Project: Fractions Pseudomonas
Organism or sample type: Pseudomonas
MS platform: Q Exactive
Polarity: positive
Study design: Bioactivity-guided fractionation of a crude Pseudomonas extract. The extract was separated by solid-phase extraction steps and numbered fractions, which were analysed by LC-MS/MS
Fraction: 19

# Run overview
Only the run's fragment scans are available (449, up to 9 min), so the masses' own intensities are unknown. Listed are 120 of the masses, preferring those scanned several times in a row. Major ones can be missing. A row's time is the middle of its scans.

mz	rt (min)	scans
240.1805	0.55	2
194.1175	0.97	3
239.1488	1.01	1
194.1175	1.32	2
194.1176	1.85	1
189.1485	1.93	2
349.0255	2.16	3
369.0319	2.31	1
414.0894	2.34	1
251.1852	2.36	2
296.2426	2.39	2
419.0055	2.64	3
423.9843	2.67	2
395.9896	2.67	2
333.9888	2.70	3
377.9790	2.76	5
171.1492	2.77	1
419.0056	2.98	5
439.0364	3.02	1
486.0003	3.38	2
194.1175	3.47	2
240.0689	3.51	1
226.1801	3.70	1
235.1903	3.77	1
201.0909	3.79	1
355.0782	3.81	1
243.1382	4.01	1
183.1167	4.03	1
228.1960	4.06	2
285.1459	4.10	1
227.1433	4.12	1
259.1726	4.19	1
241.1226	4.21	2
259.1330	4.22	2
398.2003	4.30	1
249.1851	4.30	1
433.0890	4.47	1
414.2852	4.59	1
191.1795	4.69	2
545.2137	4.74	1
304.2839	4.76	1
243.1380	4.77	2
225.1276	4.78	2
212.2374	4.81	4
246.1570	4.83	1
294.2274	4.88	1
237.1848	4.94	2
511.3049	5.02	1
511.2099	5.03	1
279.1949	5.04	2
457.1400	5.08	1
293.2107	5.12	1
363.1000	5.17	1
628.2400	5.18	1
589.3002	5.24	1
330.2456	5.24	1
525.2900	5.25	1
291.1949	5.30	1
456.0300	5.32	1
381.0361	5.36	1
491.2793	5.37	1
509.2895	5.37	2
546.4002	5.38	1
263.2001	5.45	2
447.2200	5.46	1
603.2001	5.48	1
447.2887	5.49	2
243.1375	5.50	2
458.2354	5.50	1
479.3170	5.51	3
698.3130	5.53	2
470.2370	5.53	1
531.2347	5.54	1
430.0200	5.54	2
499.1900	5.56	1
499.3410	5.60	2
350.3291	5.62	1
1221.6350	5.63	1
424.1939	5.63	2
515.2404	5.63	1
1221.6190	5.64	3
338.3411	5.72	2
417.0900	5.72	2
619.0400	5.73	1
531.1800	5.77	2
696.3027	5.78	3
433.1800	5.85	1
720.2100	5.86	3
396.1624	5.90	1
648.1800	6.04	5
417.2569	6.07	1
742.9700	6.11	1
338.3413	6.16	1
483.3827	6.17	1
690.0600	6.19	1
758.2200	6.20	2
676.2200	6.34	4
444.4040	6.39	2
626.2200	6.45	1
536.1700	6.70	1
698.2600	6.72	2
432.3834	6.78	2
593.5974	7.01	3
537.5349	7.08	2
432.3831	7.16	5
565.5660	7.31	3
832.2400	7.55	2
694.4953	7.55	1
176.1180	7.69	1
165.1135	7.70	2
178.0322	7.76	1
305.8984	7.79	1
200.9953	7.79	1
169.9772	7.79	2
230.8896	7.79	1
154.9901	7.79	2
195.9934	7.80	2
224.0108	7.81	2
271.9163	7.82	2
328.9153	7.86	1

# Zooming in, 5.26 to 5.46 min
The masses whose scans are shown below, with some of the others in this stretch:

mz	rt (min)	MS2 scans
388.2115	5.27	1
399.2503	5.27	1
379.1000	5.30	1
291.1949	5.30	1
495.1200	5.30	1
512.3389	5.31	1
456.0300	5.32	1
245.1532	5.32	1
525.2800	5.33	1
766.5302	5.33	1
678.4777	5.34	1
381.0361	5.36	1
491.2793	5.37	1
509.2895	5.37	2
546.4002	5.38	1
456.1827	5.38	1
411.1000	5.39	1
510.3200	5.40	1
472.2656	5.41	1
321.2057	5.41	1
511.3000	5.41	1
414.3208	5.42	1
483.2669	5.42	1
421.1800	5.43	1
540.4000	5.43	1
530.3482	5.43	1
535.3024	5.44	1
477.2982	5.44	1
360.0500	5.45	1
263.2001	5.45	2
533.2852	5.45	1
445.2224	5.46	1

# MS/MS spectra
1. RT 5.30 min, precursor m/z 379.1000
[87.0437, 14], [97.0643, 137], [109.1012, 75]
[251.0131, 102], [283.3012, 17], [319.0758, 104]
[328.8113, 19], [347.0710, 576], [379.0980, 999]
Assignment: Fragments with one fitting formula: 109.1012 C8H13+. Ranked ion formulas (unconfirmed): C13H19N2O11+ 0.11. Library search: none.

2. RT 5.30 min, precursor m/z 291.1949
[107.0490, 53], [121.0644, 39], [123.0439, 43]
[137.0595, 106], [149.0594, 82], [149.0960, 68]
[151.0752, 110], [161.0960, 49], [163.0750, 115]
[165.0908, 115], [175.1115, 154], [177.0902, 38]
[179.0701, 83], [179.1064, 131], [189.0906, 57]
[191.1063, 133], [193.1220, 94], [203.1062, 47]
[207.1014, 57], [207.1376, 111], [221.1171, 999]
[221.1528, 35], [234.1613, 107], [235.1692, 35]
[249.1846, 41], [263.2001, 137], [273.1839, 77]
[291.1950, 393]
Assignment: Composition C18H27O3+; not identified further.
Assigned peaks:
- m/z 291.1950 C18H27O3+ (precursor)
- m/z 273.1839 C18H25O2+ loss of H2O
- m/z 263.2001 C17H27O2+ loss of CO
- m/z 249.1846 C16H25O2+ loss of C2H2O
- m/z 234.1613 C15H22O2+•
- m/z 221.1171 C13H17O3+ loss of C5H10
- m/z 207.1376 C13H19O2+ loss of C5H8O
- m/z 207.1014 C12H15O3+ loss of C6H12
- m/z 203.1062 C13H15O2+ loss of C5H12O
- m/z 193.1220 C12H17O2+ loss of C6H10O
- m/z 191.1063 C12H15O2+ loss of C6H12O
- m/z 189.0906 C12H13O2+ loss of C6H14O
- m/z 179.1064 C11H15O2+ loss of C7H12O
- m/z 179.0701 C10H11O3+ loss of C8H16
- m/z 175.1115 C12H15O+ loss of C6H12O2
- m/z 165.0908 C10H13O2+ loss of C8H14O
- m/z 163.0750 C10H11O2+ loss of C8H16O
- m/z 161.0960 C11H13O+ loss of C7H14O2
- m/z 151.0752 C9H11O2+ loss of C9H16O
- m/z 149.0960 C10H13O+ loss of C8H14O2
- m/z 149.0594 C9H9O2+ loss of C9H18O
- m/z 137.0595 C8H9O2+ loss of C10H18O
- m/z 123.0439 C7H7O2+ loss of C11H20O
- m/z 107.0490 C7H7O+ loss of C11H20O2

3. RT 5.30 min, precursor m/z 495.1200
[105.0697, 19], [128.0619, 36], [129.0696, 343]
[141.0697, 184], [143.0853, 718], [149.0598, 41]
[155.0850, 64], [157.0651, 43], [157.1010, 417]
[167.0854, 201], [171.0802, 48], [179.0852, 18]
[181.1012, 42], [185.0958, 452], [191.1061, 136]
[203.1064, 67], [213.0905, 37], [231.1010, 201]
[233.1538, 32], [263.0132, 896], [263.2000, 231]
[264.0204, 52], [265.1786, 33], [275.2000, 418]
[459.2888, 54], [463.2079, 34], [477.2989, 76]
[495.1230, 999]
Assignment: Fragments with one fitting formula: 157.1010 C12H13+, 155.0850 C12H11+, 143.0853 C11H11+, 141.0697 C11H9+, 129.0696 C10H9+. No formula scored well. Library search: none.

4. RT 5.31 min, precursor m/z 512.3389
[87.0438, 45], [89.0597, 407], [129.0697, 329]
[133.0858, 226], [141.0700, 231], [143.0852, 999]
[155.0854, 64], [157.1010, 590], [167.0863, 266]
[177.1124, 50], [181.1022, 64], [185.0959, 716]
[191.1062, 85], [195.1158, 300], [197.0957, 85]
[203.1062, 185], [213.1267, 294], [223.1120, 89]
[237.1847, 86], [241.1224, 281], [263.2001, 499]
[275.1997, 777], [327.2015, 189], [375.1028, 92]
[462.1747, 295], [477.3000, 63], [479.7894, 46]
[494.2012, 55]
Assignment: Ion C31H46NO5+, likely [M+NH4]+ of C31H42O5; structure open. This scan alone may not settle the call.
Assigned peaks:
- m/z 477.3000 C31H41O4+ loss of H2O + NH3
- m/z 275.1997 C18H27O2+
- m/z 263.2001 C17H27O2+
- m/z 241.1224 C16H17O2+
- m/z 237.1847 C15H25O2+
- m/z 223.1120 C16H15O+
- m/z 213.1267 C15H17O+
- m/z 203.1062 C13H15O2+
- m/z 197.0957 C14H13O+
- m/z 195.1158 C15H15+
- m/z 191.1062 C12H15O2+
- m/z 185.0959 C13H13O+
- m/z 167.0863 C13H11+
- m/z 157.1010 C12H13+
- m/z 155.0854 C12H11+
- m/z 143.0852 C11H11+
- m/z 141.0700 C11H9+
- m/z 129.0697 C10H9+
- m/z 87.0438 C4H7O2+

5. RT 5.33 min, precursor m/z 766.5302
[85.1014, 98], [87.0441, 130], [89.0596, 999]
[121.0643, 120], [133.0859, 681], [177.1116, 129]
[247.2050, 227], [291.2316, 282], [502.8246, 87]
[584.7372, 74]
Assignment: [M+NH4]+ of C39H72O13, probably CCCCCCCCCc1ccc(OCCOCCOCCOCCOCCOCCOCCOCCOCCOCCOCCOCCO)cc1.
Assigned peaks:
- m/z 291.2316 C19H31O2+ (*CCOCCOc1ccc(CCCCCCCCC)cc1)
- m/z 247.2050 C17H27O+ (*CCOc1ccc(CCCCCCCCC)cc1)
- m/z 177.1116 C8H17O4+ (*CCOCCOCCOCCO)
- m/z 133.0859 C6H13O3+ (*CCOCCOCCO)
- m/z 121.0643 C8H9O+
- m/z 89.0596 C4H9O2+ (*CCOCCO)
- m/z 87.0441 C4H7O2+
- m/z 85.1014 C6H13+ (*CCCCCC)
Candidates for C39H72O13 [M+NH4]+, with the chance of each:
- 0.71 CCCCCCCCCc1ccc(OCCOCCOCCOCCOCCOCCOCCOCCOCCOCCOCCOCCO)cc1
- 0.29 none of these

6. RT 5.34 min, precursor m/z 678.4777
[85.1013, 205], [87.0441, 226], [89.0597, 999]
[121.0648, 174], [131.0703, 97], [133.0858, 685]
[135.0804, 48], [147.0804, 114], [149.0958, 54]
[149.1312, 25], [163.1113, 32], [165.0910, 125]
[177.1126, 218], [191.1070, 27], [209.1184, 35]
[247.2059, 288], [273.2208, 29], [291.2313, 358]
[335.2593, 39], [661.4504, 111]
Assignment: Tentatively CCCCCCCCCc1ccc(OCCOCCOCCOCCOCCOCCOCCOCCOCCOCCO)cc1 or a related isomer (C35H64O11, [M+NH4]+).
Assigned peaks:
- m/z 661.4504 C35H65O11+ loss of NH3
- m/z 291.2313 C19H31O2+
- m/z 247.2059 C17H27O+
- m/z 177.1126 C8H17O4+
- m/z 165.0910 C10H13O2+
- m/z 149.0958 C10H13O+
- m/z 147.0804 C10H11O+
- m/z 135.0804 C9H11O+
- m/z 133.0858 C6H13O3+
- m/z 131.0703 C6H11O3+
- m/z 121.0648 C8H9O+
- m/z 89.0597 C4H9O2+
- m/z 87.0441 C4H7O2+
- m/z 85.1013 C6H13+
Candidates for C35H64O11 [M+NH4]+, with the chance of each:
- 0.10 CCCCCCCCCc1ccc(OCCOCCOCCOCCOCCOCCOCCOCCOCCOCCO)cc1
- 0.10 CCCCCCC(C)(C)c1ccc(OCCOCCOCCOCCOCCOCCOCCOCCOCCOCCO)cc1
- 0.06 CC(C)CC(C)CC(C)c1ccc(OCCOCCOCCOCCOCCOCCOCCOCCOCCOCCO)cc1
- 0.74 none of these

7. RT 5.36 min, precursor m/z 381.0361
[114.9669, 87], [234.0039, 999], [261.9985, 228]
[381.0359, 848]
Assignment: Best ion formula, uncertain: C19H13N2O3S2+.
Assigned peaks:
- m/z 381.0359 C19H13N2O3S2+ (precursor)
- m/z 261.9985 C12H8NO2S2+ loss of C7H5NO
- m/z 234.0039 C11H8NOS2+ loss of C8H5NO2
- m/z 114.9669 C4H3S2+

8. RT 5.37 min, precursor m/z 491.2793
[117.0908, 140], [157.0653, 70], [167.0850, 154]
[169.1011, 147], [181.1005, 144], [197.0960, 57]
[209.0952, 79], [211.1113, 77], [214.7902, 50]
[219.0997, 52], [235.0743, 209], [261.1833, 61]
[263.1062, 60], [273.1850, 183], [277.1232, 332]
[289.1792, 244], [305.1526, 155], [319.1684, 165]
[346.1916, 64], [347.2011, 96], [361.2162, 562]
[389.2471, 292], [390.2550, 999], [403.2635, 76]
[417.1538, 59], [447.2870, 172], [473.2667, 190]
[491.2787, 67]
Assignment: Best ion formula, uncertain: C31H39O5+.
Assigned peaks:
- m/z 491.2787 C31H39O5+ (precursor)
- m/z 473.2667 C31H37O4+ loss of H2O
- m/z 447.2870 C30H39O3+ loss of CO2
- m/z 403.2635 C28H35O2+ loss of C3H4O3
- m/z 390.2550 C27H34O2+•
- m/z 389.2471 C27H33O2+ loss of C4H6O3
- m/z 361.2162 C25H29O2+ loss of C6H10O3
- m/z 347.2011 C24H27O2+ loss of C7H12O3
- m/z 319.1684 C22H23O2+ loss of C9H16O3
- m/z 305.1526 C21H21O2+ loss of C10H18O3
- m/z 289.1792 C18H25O3+
- m/z 277.1232 C19H17O2+
- m/z 273.1850 C18H25O2+
- m/z 263.1062 C18H15O2+
- m/z 261.1833 C17H25O2+
- m/z 235.0743 C16H11O2+
- m/z 211.1113 C15H15O+
- m/z 209.0952 C15H13O+
- m/z 197.0960 C14H13O+
- m/z 181.1005 C14H13+
- m/z 169.1011 C13H13+
- m/z 167.0850 C13H11+
- m/z 157.0653 C11H9O+
- m/z 117.0908 C6H13O2+

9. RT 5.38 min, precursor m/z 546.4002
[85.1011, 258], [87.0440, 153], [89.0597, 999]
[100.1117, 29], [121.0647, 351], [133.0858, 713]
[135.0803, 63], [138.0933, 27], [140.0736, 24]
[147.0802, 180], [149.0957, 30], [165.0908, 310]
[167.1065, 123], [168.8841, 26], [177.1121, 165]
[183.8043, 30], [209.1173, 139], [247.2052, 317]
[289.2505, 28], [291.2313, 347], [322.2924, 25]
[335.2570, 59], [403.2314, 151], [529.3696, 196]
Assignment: Tentatively CCCCCCCCCc1ccc(OCCOCCOCCOCCOCCOCCOCCO)cc1 or a related isomer (C29H52O8, [M+NH4]+).
Assigned peaks:
- m/z 403.2314 C20H35O8+ loss of C9H21N
- m/z 291.2313 C19H31O2+
- m/z 247.2052 C17H27O+
- m/z 209.1173 C12H17O3+
- m/z 167.1065 C10H15O2+
- m/z 165.0908 C10H13O2+
- m/z 147.0802 C10H11O+
- m/z 135.0803 C9H11O+
- m/z 121.0647 C8H9O+
- m/z 87.0440 C4H7O2+
- m/z 85.1011 C6H13+
Candidates for C29H52O8 [M+NH4]+, with the chance of each:
- 0.14 CCCCCCCCCc1ccc(OCCOCCOCCOCCOCCOCCOCCO)cc1
- 0.14 CCCCCCC(C)(C)c1ccc(OCCOCCOCCOCCOCCOCCOCCO)cc1
- 0.72 none of these

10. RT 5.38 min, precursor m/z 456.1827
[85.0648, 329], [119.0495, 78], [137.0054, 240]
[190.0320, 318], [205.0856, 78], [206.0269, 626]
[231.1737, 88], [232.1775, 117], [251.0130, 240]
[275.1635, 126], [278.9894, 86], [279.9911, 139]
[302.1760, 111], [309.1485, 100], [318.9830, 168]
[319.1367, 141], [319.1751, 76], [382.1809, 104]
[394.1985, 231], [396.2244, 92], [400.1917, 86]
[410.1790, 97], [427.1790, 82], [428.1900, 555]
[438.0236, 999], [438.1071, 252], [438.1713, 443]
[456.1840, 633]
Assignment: Mass differences fit H2O to 438.1713, C2H2O3 to 382.1809. Fragments with one fitting formula: 85.0648 C5H9O+. No formula scored well. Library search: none.

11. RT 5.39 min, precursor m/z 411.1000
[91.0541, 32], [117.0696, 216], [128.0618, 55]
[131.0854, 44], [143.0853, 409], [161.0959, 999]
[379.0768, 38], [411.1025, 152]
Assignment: Fragments with one fitting formula: 143.0853 C11H11+, 117.0696 C9H9+. Ranked ion formulas (unconfirmed): C21H19N2O5S+ 0.17. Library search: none.

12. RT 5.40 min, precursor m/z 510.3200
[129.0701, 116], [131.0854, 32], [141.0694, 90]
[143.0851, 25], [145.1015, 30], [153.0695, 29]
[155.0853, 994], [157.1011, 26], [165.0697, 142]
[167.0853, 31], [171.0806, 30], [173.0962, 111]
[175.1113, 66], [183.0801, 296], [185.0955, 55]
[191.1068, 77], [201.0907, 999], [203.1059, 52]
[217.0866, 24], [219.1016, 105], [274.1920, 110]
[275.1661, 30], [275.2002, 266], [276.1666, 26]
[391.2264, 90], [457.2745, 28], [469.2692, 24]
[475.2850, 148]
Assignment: Best ion formula, uncertain: C31H44NO5+. This ion alone may not settle the call.
Assigned peaks:
- m/z 475.2850 C31H39O4+ loss of H2O + NH3
- m/z 391.2264 C26H31O3+ loss of C5H13NO2
- m/z 275.2002 C18H27O2+
- m/z 274.1920 C18H26O2+•
- m/z 219.1016 C13H15O3+
- m/z 203.1059 C13H15O2+
- m/z 201.0907 C13H13O2+
- m/z 191.1068 C12H15O2+
- m/z 185.0955 C13H13O+
- m/z 183.0801 C13H11O+
- m/z 175.1113 C12H15O+
- m/z 173.0962 C12H13O+
- m/z 165.0697 C13H9+
- m/z 155.0853 C12H11+
- m/z 141.0694 C11H9+
- m/z 129.0701 C10H9+

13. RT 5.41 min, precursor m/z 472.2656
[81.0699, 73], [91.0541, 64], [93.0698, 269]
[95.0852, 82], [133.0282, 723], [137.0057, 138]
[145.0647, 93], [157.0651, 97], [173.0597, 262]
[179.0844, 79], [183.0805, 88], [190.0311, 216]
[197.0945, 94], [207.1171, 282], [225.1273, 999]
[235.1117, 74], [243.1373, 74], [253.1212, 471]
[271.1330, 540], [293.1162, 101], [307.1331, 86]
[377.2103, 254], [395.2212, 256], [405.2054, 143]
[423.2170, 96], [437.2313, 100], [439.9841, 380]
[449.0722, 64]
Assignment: Fragments with one fitting formula: 95.0852 C7H11+, 93.0698 C7H9+, 91.0541 C7H7+, 81.0699 C6H9+. No formula scored well. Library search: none.

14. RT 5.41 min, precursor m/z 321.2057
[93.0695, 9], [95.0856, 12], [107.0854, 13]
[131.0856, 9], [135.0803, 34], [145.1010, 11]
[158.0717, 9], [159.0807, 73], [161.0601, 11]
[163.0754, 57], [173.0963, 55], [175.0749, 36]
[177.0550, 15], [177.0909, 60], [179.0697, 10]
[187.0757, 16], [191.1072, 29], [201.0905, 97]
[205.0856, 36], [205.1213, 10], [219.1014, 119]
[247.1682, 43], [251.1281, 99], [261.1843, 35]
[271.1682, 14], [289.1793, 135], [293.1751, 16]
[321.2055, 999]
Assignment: Ion C19H29O4+, likely [M+H]+ of C19H28O4; structure open.
Assigned peaks:
- m/z 321.2055 C19H29O4+ (precursor)
- m/z 293.1751 C17H25O4+ loss of C2H4
- m/z 289.1793 C18H25O3+ loss of CH4O
- m/z 271.1682 C18H23O2+
- m/z 261.1843 C17H25O2+ loss of C2H4O2
- m/z 251.1281 C14H19O4+ loss of C5H10
- m/z 247.1682 C16H23O2+ loss of C3H6O2
- m/z 219.1014 C13H15O3+ loss of C6H14O
- m/z 205.1213 C13H17O2+ loss of C6H12O2
- m/z 205.0856 C12H13O3+ loss of C7H16O
- m/z 191.1072 C12H15O2+ loss of C7H14O2
- m/z 179.0697 C10H11O3+ loss of C9H18O
- m/z 177.0909 C11H13O2+ loss of C8H16O2
- m/z 177.0550 C10H9O3+ loss of C9H20O
- m/z 175.0749 C11H11O2+ loss of C8H18O2
- m/z 173.0963 C12H13O+ loss of C7H16O3
- m/z 163.0754 C10H11O2+ loss of C9H18O2
- m/z 161.0601 C10H9O2+ loss of C9H20O2
- m/z 159.0807 C11H11O+ loss of C8H18O3
- m/z 145.1010 C11H13+ loss of C8H16O4
- m/z 135.0803 C9H11O+ loss of C10H18O3
- m/z 131.0856 C10H11+ loss of C9H18O4
- m/z 107.0854 C8H11+
- m/z 95.0856 C7H11+
- m/z 93.0695 C7H9+

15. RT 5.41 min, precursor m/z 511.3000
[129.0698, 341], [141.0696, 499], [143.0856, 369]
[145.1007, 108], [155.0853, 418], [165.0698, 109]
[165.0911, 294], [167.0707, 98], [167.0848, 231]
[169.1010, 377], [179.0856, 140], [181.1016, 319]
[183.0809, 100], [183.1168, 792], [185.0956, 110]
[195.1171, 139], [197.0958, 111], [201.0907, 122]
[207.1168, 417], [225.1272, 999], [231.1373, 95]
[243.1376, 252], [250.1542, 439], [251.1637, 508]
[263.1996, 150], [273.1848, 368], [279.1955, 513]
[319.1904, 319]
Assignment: Fragments with one fitting formula: 169.1010 C13H13+, 167.0707 C9H11O3+, 155.0853 C12H11+, 145.1007 C11H13+, 143.0856 C11H11+, 141.0696 C11H9+, 129.0698 C10H9+. Ranked ion formulas (unconfirmed): C26H43N2O8+ 0.21. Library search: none.

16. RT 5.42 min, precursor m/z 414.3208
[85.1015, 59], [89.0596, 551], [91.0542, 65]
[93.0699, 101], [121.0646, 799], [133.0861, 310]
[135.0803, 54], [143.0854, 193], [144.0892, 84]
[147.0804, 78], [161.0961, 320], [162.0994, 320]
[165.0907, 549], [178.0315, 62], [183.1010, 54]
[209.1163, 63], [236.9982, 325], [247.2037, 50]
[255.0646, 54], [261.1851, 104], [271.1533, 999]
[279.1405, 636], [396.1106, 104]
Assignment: Ion C23H44NO5+, likely [M+NH4]+ of C23H40O5; structure open.
Assigned peaks:
- m/z 271.1533 C14H23O5+ loss of C9H21N
- m/z 209.1163 C12H17O3+
- m/z 183.1010 C10H15O3+
- m/z 165.0907 C10H13O2+
- m/z 161.0961 C11H13O+
- m/z 147.0804 C10H11O+
- m/z 143.0854 C11H11+
- m/z 135.0803 C9H11O+
- m/z 121.0646 C8H9O+
- m/z 93.0699 C7H9+
- m/z 91.0542 C7H7+
- m/z 85.1015 C6H13+

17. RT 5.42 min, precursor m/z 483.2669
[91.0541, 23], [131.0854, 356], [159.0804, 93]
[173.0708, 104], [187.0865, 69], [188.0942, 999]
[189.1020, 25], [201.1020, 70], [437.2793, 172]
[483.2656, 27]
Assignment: Fragments with one fitting formula: 131.0854 C10H11+. Ranked ion formulas (unconfirmed): C28H39N2O3S+ 0.38. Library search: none.

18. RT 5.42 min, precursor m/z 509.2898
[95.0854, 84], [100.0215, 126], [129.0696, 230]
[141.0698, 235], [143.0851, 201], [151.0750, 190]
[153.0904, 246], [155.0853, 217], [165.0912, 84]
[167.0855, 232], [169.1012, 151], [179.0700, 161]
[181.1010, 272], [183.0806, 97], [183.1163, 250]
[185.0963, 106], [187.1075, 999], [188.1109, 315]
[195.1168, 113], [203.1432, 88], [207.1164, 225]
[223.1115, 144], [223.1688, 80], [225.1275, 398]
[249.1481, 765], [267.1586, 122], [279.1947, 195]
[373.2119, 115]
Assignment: Fragments with one fitting formula: 169.1012 C13H13+, 155.0853 C12H11+, 143.0851 C11H11+, 141.0698 C11H9+, 129.0696 C10H9+, 95.0854 C7H11+. No formula scored well. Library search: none.

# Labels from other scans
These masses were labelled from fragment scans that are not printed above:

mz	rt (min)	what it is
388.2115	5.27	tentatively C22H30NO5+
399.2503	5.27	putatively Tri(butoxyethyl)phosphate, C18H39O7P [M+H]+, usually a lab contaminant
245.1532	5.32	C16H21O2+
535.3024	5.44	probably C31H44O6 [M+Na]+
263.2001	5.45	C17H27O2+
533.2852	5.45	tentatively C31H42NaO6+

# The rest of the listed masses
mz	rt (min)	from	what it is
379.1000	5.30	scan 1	unassigned
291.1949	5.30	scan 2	C18H27O3+
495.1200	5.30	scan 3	unassigned
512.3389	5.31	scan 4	probably C31H42O5 [M+NH4]+
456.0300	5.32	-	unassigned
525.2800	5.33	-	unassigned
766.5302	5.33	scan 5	likely CCCCCCCCCc1ccc(OCCOCCOCCOCCOCCOCCOCCOCCOCCOCCOCCOCCO)cc1, C39H72O13 [M+NH4]+, usually a lab contaminant
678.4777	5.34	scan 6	tentatively CCCCCCCCCc1ccc(OCCOCCOCCOCCOCCOCCOCCOCCOCCOCCO)cc1 or an isomer, C35H64O11 [M+NH4]+, usually a lab contaminant
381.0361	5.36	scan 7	tentatively C19H13N2O3S2+
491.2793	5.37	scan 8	tentatively C31H39O5+
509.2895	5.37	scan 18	unassigned
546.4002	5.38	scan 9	tentatively CCCCCCCCCc1ccc(OCCOCCOCCOCCOCCOCCOCCO)cc1 or an isomer, C29H52O8 [M+NH4]+, usually a lab contaminant
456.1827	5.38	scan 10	unassigned
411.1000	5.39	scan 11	unassigned
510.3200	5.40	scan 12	tentatively C31H44NO5+
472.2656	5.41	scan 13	unassigned
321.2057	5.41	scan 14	probably C19H28O4 [M+H]+
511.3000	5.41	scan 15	unassigned
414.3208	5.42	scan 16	probably C23H40O5 [M+NH4]+
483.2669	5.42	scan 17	unassigned
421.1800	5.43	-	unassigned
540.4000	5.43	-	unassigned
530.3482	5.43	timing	probably [M+NH4]+ of the molecule that gives 535.3024 (C31H44O6)
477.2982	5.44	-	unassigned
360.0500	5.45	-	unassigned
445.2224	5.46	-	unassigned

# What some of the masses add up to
- At 5.44 min, 2 masses probably come from one molecule, C31H44O6: 535.3024 [M+Na]+ and 530.3482 [M+NH4]+.